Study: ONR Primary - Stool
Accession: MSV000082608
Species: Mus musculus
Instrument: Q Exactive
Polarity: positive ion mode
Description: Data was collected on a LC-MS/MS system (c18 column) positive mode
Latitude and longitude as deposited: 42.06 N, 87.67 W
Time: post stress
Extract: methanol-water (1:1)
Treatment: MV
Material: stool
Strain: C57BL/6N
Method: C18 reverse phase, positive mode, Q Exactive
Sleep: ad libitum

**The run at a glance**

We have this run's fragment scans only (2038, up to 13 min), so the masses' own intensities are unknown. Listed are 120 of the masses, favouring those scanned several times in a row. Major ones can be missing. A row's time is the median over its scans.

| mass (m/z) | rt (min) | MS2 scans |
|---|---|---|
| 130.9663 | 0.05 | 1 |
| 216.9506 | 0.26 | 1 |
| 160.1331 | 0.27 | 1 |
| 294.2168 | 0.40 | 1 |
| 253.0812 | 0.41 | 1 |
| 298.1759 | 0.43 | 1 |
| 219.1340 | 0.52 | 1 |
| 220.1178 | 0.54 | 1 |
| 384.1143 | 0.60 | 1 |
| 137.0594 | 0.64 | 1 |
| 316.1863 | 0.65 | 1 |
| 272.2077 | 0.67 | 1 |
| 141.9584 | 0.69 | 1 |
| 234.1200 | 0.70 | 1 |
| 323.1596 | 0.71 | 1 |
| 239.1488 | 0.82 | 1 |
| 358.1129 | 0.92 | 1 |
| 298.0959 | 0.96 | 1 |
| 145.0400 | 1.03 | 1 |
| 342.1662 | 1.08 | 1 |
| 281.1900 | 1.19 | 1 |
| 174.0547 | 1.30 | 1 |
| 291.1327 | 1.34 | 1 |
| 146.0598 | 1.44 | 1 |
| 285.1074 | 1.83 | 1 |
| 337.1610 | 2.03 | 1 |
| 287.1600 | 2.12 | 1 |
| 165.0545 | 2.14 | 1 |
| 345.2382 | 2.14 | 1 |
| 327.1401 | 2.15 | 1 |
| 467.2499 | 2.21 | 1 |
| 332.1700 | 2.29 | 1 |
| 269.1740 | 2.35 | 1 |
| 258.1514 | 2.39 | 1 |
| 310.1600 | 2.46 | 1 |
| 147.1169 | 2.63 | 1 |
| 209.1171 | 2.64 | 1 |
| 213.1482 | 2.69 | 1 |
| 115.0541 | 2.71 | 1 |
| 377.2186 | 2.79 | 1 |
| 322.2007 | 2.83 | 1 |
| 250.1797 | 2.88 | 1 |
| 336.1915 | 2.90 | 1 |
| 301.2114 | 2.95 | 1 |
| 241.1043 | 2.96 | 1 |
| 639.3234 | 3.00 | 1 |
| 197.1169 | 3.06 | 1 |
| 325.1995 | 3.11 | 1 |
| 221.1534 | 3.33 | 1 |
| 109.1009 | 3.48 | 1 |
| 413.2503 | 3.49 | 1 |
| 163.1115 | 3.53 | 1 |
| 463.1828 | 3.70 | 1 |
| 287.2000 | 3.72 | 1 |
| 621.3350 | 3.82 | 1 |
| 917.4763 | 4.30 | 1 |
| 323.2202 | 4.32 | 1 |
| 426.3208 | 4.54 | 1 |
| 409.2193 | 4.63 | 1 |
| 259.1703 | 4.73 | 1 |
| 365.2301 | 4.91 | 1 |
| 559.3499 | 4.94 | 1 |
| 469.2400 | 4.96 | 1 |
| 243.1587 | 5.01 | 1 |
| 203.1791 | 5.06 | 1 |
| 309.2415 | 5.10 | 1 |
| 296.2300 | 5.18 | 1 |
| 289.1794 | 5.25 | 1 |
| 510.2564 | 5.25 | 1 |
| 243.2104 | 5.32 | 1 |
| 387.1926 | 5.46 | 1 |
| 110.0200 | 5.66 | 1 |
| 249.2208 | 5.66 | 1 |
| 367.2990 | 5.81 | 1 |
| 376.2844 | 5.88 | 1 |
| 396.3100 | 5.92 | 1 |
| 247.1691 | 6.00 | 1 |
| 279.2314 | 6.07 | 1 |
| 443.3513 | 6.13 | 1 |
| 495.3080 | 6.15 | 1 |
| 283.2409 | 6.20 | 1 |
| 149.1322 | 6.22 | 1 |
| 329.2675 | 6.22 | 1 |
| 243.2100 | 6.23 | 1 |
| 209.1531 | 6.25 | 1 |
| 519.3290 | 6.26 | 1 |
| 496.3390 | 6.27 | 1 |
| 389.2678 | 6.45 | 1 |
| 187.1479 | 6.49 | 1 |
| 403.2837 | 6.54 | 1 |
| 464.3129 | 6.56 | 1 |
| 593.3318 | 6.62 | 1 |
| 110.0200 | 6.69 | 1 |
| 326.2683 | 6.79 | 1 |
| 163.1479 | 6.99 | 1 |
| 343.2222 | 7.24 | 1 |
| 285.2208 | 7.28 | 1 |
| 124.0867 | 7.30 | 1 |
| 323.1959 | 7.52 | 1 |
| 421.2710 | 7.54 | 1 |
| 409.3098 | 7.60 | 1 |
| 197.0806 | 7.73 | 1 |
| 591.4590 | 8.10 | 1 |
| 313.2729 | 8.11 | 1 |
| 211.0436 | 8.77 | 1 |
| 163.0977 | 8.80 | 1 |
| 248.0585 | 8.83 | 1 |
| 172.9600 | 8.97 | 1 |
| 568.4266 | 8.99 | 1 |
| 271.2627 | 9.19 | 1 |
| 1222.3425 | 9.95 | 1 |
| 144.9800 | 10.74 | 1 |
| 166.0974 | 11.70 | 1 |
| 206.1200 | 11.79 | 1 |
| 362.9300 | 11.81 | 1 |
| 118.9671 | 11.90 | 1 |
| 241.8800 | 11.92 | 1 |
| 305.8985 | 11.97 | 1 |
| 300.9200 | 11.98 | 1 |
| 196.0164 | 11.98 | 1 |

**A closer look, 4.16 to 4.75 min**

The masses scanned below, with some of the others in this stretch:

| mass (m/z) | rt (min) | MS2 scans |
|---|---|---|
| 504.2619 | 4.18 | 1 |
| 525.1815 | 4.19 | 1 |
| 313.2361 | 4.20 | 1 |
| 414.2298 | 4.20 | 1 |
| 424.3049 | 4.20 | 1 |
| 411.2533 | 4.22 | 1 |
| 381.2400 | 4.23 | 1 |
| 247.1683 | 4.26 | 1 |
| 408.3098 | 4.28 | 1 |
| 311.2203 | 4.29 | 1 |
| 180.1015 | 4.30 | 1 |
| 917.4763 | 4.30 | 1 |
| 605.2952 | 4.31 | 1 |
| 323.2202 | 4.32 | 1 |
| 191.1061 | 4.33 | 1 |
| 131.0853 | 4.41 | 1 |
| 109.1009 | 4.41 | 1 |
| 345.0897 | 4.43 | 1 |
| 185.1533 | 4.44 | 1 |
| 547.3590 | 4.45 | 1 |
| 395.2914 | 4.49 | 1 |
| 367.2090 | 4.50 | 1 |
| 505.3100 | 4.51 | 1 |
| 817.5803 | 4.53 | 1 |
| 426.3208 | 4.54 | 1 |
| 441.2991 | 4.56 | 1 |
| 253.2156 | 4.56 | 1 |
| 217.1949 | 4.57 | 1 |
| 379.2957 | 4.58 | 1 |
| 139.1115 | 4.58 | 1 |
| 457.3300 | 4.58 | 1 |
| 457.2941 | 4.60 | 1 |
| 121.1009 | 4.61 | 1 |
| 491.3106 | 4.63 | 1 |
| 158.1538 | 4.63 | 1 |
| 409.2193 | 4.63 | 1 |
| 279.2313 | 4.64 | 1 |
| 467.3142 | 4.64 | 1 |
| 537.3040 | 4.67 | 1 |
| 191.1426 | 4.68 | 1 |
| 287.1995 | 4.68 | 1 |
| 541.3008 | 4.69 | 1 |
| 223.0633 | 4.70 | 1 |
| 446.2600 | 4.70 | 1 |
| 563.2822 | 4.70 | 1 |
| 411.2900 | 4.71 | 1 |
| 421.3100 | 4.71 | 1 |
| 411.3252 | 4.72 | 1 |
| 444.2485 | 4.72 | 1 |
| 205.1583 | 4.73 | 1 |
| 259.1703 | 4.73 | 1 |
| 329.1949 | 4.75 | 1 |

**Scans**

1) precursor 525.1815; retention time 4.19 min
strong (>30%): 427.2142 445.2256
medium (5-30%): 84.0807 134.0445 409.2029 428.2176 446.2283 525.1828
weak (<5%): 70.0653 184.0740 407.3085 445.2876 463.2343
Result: Neutral losses: SO3 to 445.2256. By mass alone: 84.0807 C5H10N+. Formula: undetermined. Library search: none.

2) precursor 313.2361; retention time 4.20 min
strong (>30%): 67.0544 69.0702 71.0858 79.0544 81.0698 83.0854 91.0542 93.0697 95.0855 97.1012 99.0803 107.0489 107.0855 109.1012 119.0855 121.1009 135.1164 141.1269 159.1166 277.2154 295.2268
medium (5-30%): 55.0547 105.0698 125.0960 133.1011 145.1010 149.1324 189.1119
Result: Neutral losses: H2O to 295.2268, 2 H2O to 277.2154. By mass alone: 149.1324 C11H17+, 141.1269 C9H17O+, 135.1164 C10H15+, 125.0960 C8H13O+, 121.1009 C9H13+, 109.1012 C8H13+, 107.0855 C8H11+, 107.0489 C7H7O+, 105.0698 C8H9+, 99.0803 C6H11O+, 97.1012 C7H13+, 95.0855 C7H11+, 93.0697 C7H9+, 91.0542 C7H7+, 83.0854 C6H11+, 81.0698 C6H9+, 79.0544 C6H7+, 71.0858 C5H11+, 69.0702 C5H9+, 67.0544 C5H7+, 55.0547 C4H7+. Commonly read as 91.0542 (benzyl or tropylium), though other structures fit. Formula: undetermined. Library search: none.

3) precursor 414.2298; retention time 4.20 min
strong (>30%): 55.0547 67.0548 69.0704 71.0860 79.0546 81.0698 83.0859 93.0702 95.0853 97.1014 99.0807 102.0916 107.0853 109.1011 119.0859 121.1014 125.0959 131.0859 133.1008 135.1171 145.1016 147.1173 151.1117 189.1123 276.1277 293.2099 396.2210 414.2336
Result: Best ion formula, uncertain: C21H36NO5S+. This scan alone may not settle the call.
Peak formulas, by exact mass:
  55.0547 C4H7+
  67.0548 C5H7+
  69.0704 C5H9+
  71.0860 C5H11+
  79.0546 C6H7+
  81.0698 C6H9+
  83.0859 C6H11+
  93.0702 C7H9+
  95.0853 C7H11+
  97.1014 C7H13+
  99.0807 C6H11O+
  102.0916 C5H12NO+
  107.0853 C8H11+
  109.1011 C8H13+
  119.0859 C9H11+
  121.1014 C9H13+
  125.0959 C8H13O+
  131.0859 C10H11+
  133.1008 C10H13+
  135.1171 C10H15+
  145.1016 C11H13+
  147.1173 C11H15+
  151.1117 C10H15O+
  189.1123 C9H17O4+
  293.2099 C18H29O3+
  396.2210 C21H34NO4S+ loss of H2O
  414.2336 C21H36NO5S+ precursor

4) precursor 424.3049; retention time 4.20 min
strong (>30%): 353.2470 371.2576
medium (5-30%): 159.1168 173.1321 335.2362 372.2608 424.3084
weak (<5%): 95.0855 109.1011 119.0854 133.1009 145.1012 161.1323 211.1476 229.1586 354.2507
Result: C24H38O5, [M+NH4]+: 3-Dehydrocholic acid or an isomer (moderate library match). CC(CCC(=O)O)C1CCC2C3C(O)CC4CC(=O)CCC4(C)C3CC(O)C12C. Belongs to Lipids and lipid-like molecules > Steroids and steroid derivatives.
Peak formulas, by exact mass:
  95.0855 C7H11+
  119.0854 C9H11+
  133.1009 C10H13+
  145.1012 C11H13+
  159.1168 C12H15+
  173.1321 C13H17+
  211.1476 C16H19+
  335.2362 C24H31O+
  353.2470 C24H33O2+
  371.2576 C24H35O3+ loss of 2 H2O + NH3
  424.3084 C24H42NO5+ precursor

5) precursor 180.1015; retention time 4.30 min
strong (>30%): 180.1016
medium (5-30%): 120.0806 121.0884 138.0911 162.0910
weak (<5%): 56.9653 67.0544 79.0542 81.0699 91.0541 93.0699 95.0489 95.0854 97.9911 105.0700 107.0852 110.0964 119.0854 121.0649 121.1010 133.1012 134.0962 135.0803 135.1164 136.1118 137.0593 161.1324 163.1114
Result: Composition C10H14NO2+; not identified further.
Peak formulas, by exact mass:
  67.0544 C5H7+
  79.0542 C6H7+
  81.0699 C6H9+ loss of C4H5NO2
  91.0541 C7H7+ loss of C3H7NO2
  93.0699 C7H9+ loss of C3H5NO2
  95.0489 C6H7O+ loss of C4H7NO
  95.0854 C7H11+ loss of C3H3NO2
  105.0700 C8H9+ loss of C2H5NO2
  107.0852 C8H11+ loss of C2H3NO2
  110.0964 C7H12N+ loss of C3H2O2
  119.0854 C9H11+ loss of CH3NO2
  120.0806 C8H10N+ loss of C2H4O2
  121.0649 C8H9O+ loss of C2H5NO
  121.0884 C8H11N+•
  121.1010 C9H13+ loss of CHNO2
  134.0962 C9H12N+ loss of CH2O2
  135.0803 C9H11O+ loss of CH3NO
  136.1118 C9H14N+ loss of CO2
  137.0593 C8H9O2+ loss of C2H5N
  138.0911 C8H12NO+ loss of C2H2O
  162.0910 C10H12NO+ loss of H2O
  180.1016 C10H14NO2+ precursor

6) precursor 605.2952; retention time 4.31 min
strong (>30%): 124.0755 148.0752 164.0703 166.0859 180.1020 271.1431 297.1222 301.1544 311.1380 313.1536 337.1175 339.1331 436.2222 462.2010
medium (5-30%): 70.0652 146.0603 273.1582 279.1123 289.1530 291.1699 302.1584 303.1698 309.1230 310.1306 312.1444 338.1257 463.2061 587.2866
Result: Ion C33H41N4O7+, likely [M+H]+ of C33H40N4O7; structure open. Class: Tetrapyrroles and derivatives.
Peak formulas, by exact mass:
  70.0652 C4H8N+
  124.0755 C7H10NO+
  146.0603 C9H8NO+
  148.0752 C9H10NO+
  164.0703 C9H10NO2+
  166.0859 C9H12NO2+
  180.1020 C10H14NO2+
  271.1431 C16H19N2O2+
  279.1123 C17H15N2O2+
  291.1699 C16H23N2O3+
  297.1222 C17H17N2O3+
  301.1544 C17H21N2O3+
  303.1698 C17H23N2O3+
  309.1230 C18H17N2O3+
  310.1306 C18H18N2O3+•
  311.1380 C18H19N2O3+
  312.1444 C15H22NO6+
  313.1536 C18H21N2O3+
  337.1175 C19H17N2O4+
  338.1257 C19H18N2O4+•
  339.1331 C19H19N2O4+
  436.2222 C25H30N3O4+
  462.2010 C26H28N3O5+
  587.2866 C33H39N4O6+ loss of H2O

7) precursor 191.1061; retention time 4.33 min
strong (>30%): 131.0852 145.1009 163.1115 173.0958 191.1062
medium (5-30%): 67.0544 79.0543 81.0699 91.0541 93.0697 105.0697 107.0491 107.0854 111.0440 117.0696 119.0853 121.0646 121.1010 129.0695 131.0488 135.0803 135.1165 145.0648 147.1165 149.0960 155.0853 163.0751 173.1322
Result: Composition C12H15O2+; not identified further.
Peak formulas, by exact mass:
  67.0544 C5H7+
  79.0543 C6H7+
  81.0699 C6H9+
  91.0541 C7H7+
  93.0697 C7H9+ loss of C5H6O2
  105.0697 C8H9+ loss of C4H6O2
  107.0491 C7H7O+ loss of C5H8O
  107.0854 C8H11+ loss of C4H4O2
  111.0440 C6H7O2+ loss of C6H8
  117.0696 C9H9+ loss of C3H6O2
  119.0853 C9H11+ loss of C3H4O2
  121.0646 C8H9O+ loss of C4H6O
  121.1010 C9H13+ loss of C3H2O2
  129.0695 C10H9+ loss of C2H6O2
  131.0488 C9H7O+ loss of C3H8O
  131.0852 C10H11+ loss of C2H4O2
  135.0803 C9H11O+ loss of C3H4O
  135.1165 C10H15+ loss of C2O2
  145.0648 C10H9O+ loss of C2H6O
  145.1009 C11H13+ loss of CH2O2
  147.1165 C11H15+ loss of CO2
  149.0960 C10H13O+ loss of C2H2O
  155.0853 C12H11+ loss of 2 H2O
  163.0751 C10H11O2+ loss of C2H4
  163.1115 C11H15O+ loss of CO
  173.0958 C12H13O+ loss of H2O
  191.1062 C12H15O2+ precursor

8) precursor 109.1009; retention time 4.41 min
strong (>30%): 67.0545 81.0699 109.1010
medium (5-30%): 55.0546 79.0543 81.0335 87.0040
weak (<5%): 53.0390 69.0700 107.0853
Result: Composition C8H13+; not identified further. May be an in-source fragment.
Peak formulas, by exact mass:
  55.0546 C4H7+ loss of C4H6
  67.0545 C5H7+ loss of C3H6
  79.0543 C6H7+ loss of C2H6
  81.0699 C6H9+ loss of C2H4
  109.1010 C8H13+ precursor

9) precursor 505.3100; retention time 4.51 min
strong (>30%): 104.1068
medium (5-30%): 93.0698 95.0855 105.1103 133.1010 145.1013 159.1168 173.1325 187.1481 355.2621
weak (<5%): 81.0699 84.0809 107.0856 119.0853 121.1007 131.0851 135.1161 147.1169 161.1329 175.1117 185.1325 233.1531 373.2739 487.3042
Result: By mass alone: 173.1325 C13H17+, 159.1168 C12H15+, 145.1013 C11H13+, 133.1010 C10H13+, 104.1068 C5H14NO+, 95.0855 C7H11+, 93.0698 C7H9+. Commonly read as 104.1068 (choline), though other structures fit. Tentative formulas, best first: C28H45N2O4S+ 0.11. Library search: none.

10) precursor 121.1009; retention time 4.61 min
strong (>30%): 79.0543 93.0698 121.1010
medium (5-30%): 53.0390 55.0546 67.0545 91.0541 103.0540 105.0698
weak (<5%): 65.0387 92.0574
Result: Composition C9H13+; not identified further.
Peak formulas, by exact mass:
  53.0390 C4H5+ loss of C5H8
  55.0546 C4H7+ loss of C5H6
  67.0545 C5H7+ loss of C4H6
  79.0543 C6H7+ loss of C3H6
  91.0541 C7H7+ loss of C2H6
  93.0698 C7H9+ loss of C2H4
  105.0698 C8H9+ loss of CH4
  121.1010 C9H13+ precursor

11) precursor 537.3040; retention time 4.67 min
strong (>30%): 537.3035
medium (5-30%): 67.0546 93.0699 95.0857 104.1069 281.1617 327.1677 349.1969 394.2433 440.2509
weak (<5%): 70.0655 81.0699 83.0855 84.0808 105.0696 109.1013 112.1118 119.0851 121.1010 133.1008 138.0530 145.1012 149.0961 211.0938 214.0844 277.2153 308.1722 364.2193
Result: Ion C28H42N4NaO5+, likely [M+Na]+ of C28H42N4O5; structure open. Another ion of the same compound would help confirm this.
Peak formulas, by exact mass:
  67.0546 C5H7+
  70.0655 C4H8N+
  81.0699 C6H9+
  83.0855 C6H11+
  84.0808 C5H10N+
  93.0699 C7H9+
  95.0857 C7H11+
  104.1069 C5H14NO+
  105.0696 C8H9+
  109.1013 C8H13+
  112.1118 C7H14N+
  119.0851 C9H11+
  121.1010 C9H13+
  133.1008 C10H13+
  138.0530 C5H9NNaO2+
  145.1012 C11H13+
  149.0961 C10H13O+
  211.0938 C9H16NaO4+
  214.0844 C11H13NNaO2+
  277.2153 C18H29O2+
  281.1617 C16H22N2NaO+
  308.1722 C17H23N3NaO+
  327.1677 C17H24N2NaO3+
  364.2193 C17H31N3NaO4+
  440.2509 C23H35N3NaO4+ loss of C5H7NO
  537.3035 C28H42N4NaO5+ precursor

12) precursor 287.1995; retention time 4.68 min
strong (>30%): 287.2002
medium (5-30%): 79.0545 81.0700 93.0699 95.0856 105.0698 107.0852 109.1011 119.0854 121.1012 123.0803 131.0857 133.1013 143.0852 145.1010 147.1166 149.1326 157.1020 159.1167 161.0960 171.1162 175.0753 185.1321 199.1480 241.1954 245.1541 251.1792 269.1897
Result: Neutral losses: H2O to 269.1897, 2 H2O to 251.1792, CH2O2 to 241.1954. By mass alone: 171.1162 C13H15+, 159.1167 C12H15+, 149.1326 C11H17+, 147.1166 C11H15+, 145.1010 C11H13+, 143.0852 C11H11+, 133.1013 C10H13+, 131.0857 C10H11+, 123.0803 C8H11O+, 121.1012 C9H13+, 119.0854 C9H11+, 109.1011 C8H13+, 107.0852 C8H11+, 105.0698 C8H9+, 95.0856 C7H11+, 93.0699 C7H9+, 81.0700 C6H9+, 79.0545 C6H7+. Formula: undetermined. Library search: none.

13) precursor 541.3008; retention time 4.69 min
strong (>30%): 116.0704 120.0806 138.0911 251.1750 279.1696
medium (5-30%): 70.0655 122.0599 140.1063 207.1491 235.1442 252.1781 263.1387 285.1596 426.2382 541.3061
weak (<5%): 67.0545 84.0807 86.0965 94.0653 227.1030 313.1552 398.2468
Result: Ion C29H41N4O6+, likely [M+H]+ of C29H40N4O6; structure open.
Peak formulas, by exact mass:
  70.0655 C4H8N+
  116.0704 C5H10NO2+
  120.0806 C8H10N+
  122.0599 C7H8NO+
  138.0911 C8H12NO+
  140.1063 C8H14NO+
  207.1491 C12H19N2O+
  235.1442 C13H19N2O2+
  251.1750 C14H23N2O2+
  263.1387 C14H19N2O3+
  279.1696 C15H23N2O3+
  285.1596 C17H21N2O2+
  426.2382 C24H32N3O4+
  541.3061 C29H41N4O6+ precursor

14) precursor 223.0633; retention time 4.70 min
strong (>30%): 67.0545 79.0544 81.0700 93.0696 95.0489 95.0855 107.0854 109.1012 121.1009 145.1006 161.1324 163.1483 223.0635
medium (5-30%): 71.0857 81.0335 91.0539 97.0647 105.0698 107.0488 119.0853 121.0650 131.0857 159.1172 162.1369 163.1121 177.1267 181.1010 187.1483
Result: Reads as inorganic or metal-containing ion. This scan alone may not settle the call.

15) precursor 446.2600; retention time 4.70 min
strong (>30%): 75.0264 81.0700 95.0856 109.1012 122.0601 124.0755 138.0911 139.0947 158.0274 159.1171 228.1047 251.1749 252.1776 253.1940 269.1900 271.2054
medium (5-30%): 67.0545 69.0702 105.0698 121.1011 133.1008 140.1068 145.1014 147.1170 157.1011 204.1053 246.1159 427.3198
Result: By mass alone: 159.1171 C12H15+, 157.1011 C12H13+, 147.1170 C11H15+, 145.1014 C11H13+, 140.1068 C8H14NO+, 138.0911 C8H12NO+, 133.1008 C10H13+, 124.0755 C7H10NO+, 122.0601 C7H8NO+, 121.1011 C9H13+, 109.1012 C8H13+, 105.0698 C8H9+, 95.0856 C7H11+, 81.0700 C6H9+, 69.0702 C5H9+, 67.0545 C5H7+. Formula: undetermined. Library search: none.

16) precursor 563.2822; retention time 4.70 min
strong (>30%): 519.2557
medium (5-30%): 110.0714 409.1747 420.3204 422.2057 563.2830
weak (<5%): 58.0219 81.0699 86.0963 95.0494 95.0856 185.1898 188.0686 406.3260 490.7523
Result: Comes out with scan 13, and together they fit one molecule, C29H40N4O6, as [M+H]+ there and [M+Na]+ here. That would make the ion C29H40N4NaO6+.
Peak formulas, by exact mass:
  81.0699 C6H9+
  86.0963 C5H12N+
  95.0494 C6H7O+
  110.0714 C5H8N3+
  185.1898 C12H25O+
  188.0686 C9H11NNaO2+
  409.1747 C23H25N2O5+
  519.2557 C27H36N4NaO5+ loss of C2H4O
  563.2830 C29H40N4NaO6+ precursor

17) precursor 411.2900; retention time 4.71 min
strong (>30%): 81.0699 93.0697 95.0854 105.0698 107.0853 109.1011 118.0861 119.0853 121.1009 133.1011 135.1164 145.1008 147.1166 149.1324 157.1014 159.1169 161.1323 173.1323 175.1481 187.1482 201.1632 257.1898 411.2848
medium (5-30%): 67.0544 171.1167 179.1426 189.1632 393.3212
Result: Best ion formula, uncertain: C27H39O3+.
Peak formulas, by exact mass:
  67.0544 C5H7+
  81.0699 C6H9+
  93.0697 C7H9+
  95.0854 C7H11+
  105.0698 C8H9+
  107.0853 C8H11+
  109.1011 C8H13+
  119.0853 C9H11+
  121.1009 C9H13+
  133.1011 C10H13+
  135.1164 C10H15+
  145.1008 C11H13+
  147.1166 C11H15+
  149.1324 C11H17+
  157.1014 C12H13+
  159.1169 C12H15+
  161.1323 C12H17+
  171.1167 C13H15+
  173.1323 C13H17+
  175.1481 C13H19+
  179.1426 C12H19O+
  187.1482 C14H19+
  189.1632 C14H21+
  201.1632 C15H21+
  257.1898 C18H25O+
  411.2848 C27H39O3+ precursor

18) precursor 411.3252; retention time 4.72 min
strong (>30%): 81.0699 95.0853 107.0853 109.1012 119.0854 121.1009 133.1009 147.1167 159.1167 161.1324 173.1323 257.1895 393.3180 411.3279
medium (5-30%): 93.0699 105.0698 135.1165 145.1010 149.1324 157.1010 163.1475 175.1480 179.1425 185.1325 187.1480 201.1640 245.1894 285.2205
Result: By mass alone: 173.1323 C13H17+, 163.1475 C12H19+, 161.1324 C12H17+, 159.1167 C12H15+, 157.1010 C12H13+, 149.1324 C11H17+, 147.1167 C11H15+, 145.1010 C11H13+, 135.1165 C10H15+, 133.1009 C10H13+, 121.1009 C9H13+, 119.0854 C9H11+, 109.1012 C8H13+, 107.0853 C8H11+, 105.0698 C8H9+, 95.0853 C7H11+, 93.0699 C7H9+, 81.0699 C6H9+. Formula: undetermined. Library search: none.

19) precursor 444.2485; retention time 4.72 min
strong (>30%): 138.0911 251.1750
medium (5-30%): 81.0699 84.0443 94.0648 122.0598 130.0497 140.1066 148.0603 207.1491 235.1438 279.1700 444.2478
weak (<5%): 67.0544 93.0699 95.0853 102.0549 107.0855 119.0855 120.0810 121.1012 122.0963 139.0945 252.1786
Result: Tentative formulas, best first: C24H34N3O5+ 0.77. Top candidate: [M+H]+ of C24H33N3O5. Assuming C24H34N3O5+: fragments: 279.1700 C15H23N2O3+, 251.1750 C14H23N2O2+, 235.1438 C13H19N2O2+, 207.1491 C12H19N2O+, 148.0603 C5H10NO4+, 140.1066 C8H14NO+, 138.0911 C8H12NO+, 130.0497 C5H8NO3+, 122.0598 C7H8NO+, 120.0810 C8H10N+, 95.0853 C7H11+, 94.0648 C6H8N+, 84.0443 C4H6NO+, 81.0699 C6H9+, 67.0544 C5H7+. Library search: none.

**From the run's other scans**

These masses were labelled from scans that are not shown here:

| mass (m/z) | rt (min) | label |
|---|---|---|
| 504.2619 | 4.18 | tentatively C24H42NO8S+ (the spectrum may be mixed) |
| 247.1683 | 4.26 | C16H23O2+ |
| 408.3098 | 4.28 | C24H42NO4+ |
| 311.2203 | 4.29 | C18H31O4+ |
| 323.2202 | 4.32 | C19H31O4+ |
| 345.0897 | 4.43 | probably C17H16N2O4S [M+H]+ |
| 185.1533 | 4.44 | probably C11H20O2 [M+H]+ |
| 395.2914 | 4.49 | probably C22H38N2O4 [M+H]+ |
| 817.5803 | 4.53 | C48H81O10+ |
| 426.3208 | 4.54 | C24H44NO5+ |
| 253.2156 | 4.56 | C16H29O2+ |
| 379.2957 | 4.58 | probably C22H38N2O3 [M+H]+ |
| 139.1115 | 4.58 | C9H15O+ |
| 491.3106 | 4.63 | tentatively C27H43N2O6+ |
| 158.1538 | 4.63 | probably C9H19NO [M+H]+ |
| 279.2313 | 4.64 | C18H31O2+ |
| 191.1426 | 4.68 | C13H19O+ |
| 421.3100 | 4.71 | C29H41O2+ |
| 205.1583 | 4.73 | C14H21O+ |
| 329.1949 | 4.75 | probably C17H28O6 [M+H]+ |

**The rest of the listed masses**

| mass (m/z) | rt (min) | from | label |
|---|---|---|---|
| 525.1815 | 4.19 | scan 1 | not assigned |
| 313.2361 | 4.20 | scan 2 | not assigned |
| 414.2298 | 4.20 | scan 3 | tentatively C21H36NO5S+ |
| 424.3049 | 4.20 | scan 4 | tentatively 3-Dehydrocholic acid or an isomer, C24H38O5 [M+NH4]+ |
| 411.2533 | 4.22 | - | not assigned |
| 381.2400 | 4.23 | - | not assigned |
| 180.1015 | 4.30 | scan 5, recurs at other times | C10H14NO2+ (perhaps background, or a peak's tail) |
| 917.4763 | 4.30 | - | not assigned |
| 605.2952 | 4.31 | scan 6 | probably C33H40N4O7 [M+H]+ |
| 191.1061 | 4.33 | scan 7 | C12H15O2+ |
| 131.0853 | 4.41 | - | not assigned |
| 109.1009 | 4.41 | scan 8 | C8H13+ |
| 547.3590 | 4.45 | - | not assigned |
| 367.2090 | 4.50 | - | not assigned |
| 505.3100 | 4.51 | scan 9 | not assigned |
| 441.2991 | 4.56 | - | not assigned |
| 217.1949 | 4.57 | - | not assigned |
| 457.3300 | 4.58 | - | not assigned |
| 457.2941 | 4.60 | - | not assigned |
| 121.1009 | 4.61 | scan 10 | C9H13+ |
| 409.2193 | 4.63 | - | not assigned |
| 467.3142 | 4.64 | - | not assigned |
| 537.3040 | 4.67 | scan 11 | probably C28H42N4O5 [M+Na]+ |
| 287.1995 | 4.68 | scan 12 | not assigned |
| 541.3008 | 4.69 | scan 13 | probably C29H40N4O6 [M+H]+ |
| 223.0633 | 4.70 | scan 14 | probably an inorganic or metal-containing ion |
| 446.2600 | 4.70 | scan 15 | not assigned |
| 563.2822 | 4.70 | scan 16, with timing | probably [M+Na]+ of the molecule that gives 541.3008 (C29H40N4O6) |
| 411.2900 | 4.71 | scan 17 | tentatively C27H39O3+ |
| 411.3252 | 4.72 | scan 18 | not assigned |
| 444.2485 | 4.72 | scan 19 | not assigned |
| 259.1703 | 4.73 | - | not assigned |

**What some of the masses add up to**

- At 4.69 min, 2 masses probably come from one molecule, C29H40N4O6: 541.3008 [M+H]+ and 563.2822 [M+Na]+.